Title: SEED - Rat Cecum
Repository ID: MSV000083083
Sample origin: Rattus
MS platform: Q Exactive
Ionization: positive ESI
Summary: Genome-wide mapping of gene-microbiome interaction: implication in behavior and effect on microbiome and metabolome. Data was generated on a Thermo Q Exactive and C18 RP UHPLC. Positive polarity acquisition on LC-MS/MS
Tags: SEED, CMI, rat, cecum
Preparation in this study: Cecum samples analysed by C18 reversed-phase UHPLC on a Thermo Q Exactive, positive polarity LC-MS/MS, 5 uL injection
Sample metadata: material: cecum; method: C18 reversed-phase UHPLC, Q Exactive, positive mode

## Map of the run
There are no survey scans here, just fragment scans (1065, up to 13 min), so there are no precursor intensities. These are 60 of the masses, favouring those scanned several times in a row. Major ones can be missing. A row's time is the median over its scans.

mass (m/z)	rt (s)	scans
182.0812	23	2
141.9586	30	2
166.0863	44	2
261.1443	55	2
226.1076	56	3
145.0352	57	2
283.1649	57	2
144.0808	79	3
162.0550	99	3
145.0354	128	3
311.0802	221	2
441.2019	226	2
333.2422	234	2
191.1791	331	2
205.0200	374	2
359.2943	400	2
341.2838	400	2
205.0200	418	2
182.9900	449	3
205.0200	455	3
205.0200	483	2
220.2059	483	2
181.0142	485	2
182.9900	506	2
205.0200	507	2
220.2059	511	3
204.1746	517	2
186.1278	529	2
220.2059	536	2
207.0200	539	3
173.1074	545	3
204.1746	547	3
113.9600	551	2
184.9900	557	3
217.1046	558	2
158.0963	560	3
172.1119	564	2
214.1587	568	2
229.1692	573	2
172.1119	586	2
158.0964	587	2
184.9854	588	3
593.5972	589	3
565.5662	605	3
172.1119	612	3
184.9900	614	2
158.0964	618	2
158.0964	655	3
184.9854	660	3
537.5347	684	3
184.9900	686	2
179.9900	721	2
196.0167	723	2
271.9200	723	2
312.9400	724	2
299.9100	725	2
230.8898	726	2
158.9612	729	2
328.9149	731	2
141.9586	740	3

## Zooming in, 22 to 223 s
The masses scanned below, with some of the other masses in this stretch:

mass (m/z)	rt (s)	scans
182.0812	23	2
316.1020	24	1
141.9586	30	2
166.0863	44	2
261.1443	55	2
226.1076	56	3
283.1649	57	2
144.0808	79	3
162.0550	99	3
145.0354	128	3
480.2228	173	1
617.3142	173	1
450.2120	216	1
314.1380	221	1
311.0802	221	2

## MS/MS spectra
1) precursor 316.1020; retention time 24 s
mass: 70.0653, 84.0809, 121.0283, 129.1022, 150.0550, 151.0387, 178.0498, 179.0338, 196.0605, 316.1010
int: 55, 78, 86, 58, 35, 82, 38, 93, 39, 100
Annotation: Tentative composition C13H18NO8+.
Possible structures for C13H19NO9 [M+H-H2O]+ (probability):
- 5-N-Acetyl-9-O-acetyl-2-deoxy-2,3-didehydro-neuraminic acid, CC(=O)NC1C(O)C=C(C(=O)O)OC1C(O)C(O)COC(C)=O: 0.12
- none of these: 0.88
Peak formulas, by exact mass:
- 70.0653: C4H8N+
- 84.0809: C5H10N+
- 121.0283: C7H5O2+ (C6H13NO6 lost)
- 150.0550: C8H8NO2+ (C5H10O6 lost)
- 151.0387: C8H7O3+ (C5H11NO5 lost)
- 178.0498: C9H8NO3+ (C4H10O5 lost)
- 179.0338: C9H7O4+ (C4H11NO4 lost)
- 196.0605: C9H10NO4+ (C4H8O4 lost)
- 316.1010: precursor

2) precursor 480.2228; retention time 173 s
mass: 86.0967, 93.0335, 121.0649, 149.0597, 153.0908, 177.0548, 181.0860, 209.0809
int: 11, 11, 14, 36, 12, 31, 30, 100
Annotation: Likely formula C24H30O9 ([M+NH4]+, ion C24H34NO9+).
Peak formulas, by exact mass:
- 93.0335: C6H5O+
- 121.0649: C8H9O+
- 149.0597: C9H9O2+
- 153.0908: C9H13O2+
- 177.0548: C10H9O3+
- 181.0860: C10H13O3+
- 209.0809: C11H13O4+

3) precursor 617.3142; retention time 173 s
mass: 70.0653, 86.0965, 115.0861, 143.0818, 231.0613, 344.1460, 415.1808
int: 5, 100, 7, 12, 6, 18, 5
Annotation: Likely formula C26H44N6O11 ([M+H]+, ion C26H45N6O11+).
Peak formulas, by exact mass:
- 70.0653: C4H8N+
- 86.0965: C5H12N+
- 115.0861: C5H11N2O+
- 143.0818: C6H11N2O2+
- 231.0613: C8H11N2O6+
- 344.1460: C14H22N3O7+
- 415.1808: C17H27N4O8+

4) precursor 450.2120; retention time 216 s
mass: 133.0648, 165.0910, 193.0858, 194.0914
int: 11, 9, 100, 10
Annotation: Best formula C23H28O8 as [M+NH4]+; not identified further.
Peak formulas, by exact mass:
- 133.0648: C9H9O+
- 165.0910: C10H13O2+
- 193.0858: C11H13O3+

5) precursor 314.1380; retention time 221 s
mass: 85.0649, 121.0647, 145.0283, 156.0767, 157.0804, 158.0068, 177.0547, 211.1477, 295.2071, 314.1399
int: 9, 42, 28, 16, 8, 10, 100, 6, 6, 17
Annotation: Ion formula C18H20NO4+; adduct and structure open. Class: Phenols.
Peak formulas, by exact mass:
- 85.0649: C5H9O+
- 121.0647: C8H9O+ (C10H11NO3 lost)
- 145.0283: C9H5O2+ (C9H15NO2 lost)
- 177.0547: C10H9O3+ (C8H11NO lost)
- 211.1477: C16H19+ (C2HNO4 lost)
- 314.1399: precursor

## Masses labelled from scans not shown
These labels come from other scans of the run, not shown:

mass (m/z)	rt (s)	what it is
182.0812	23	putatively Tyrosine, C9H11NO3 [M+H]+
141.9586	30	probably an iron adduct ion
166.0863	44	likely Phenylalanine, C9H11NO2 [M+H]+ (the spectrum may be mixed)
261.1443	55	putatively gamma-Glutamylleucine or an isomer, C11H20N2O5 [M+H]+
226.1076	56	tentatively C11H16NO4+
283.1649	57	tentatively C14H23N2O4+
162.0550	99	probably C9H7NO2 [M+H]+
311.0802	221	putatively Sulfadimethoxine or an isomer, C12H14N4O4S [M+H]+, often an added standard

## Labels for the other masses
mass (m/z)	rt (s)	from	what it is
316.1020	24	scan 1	tentatively C13H18NO8+
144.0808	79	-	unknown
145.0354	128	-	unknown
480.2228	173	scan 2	probably C24H30O9 [M+NH4]+
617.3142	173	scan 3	probably C26H44N6O11 [M+H]+
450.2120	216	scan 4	probably C23H28O8 [M+NH4]+
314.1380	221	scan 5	C18H20NO4+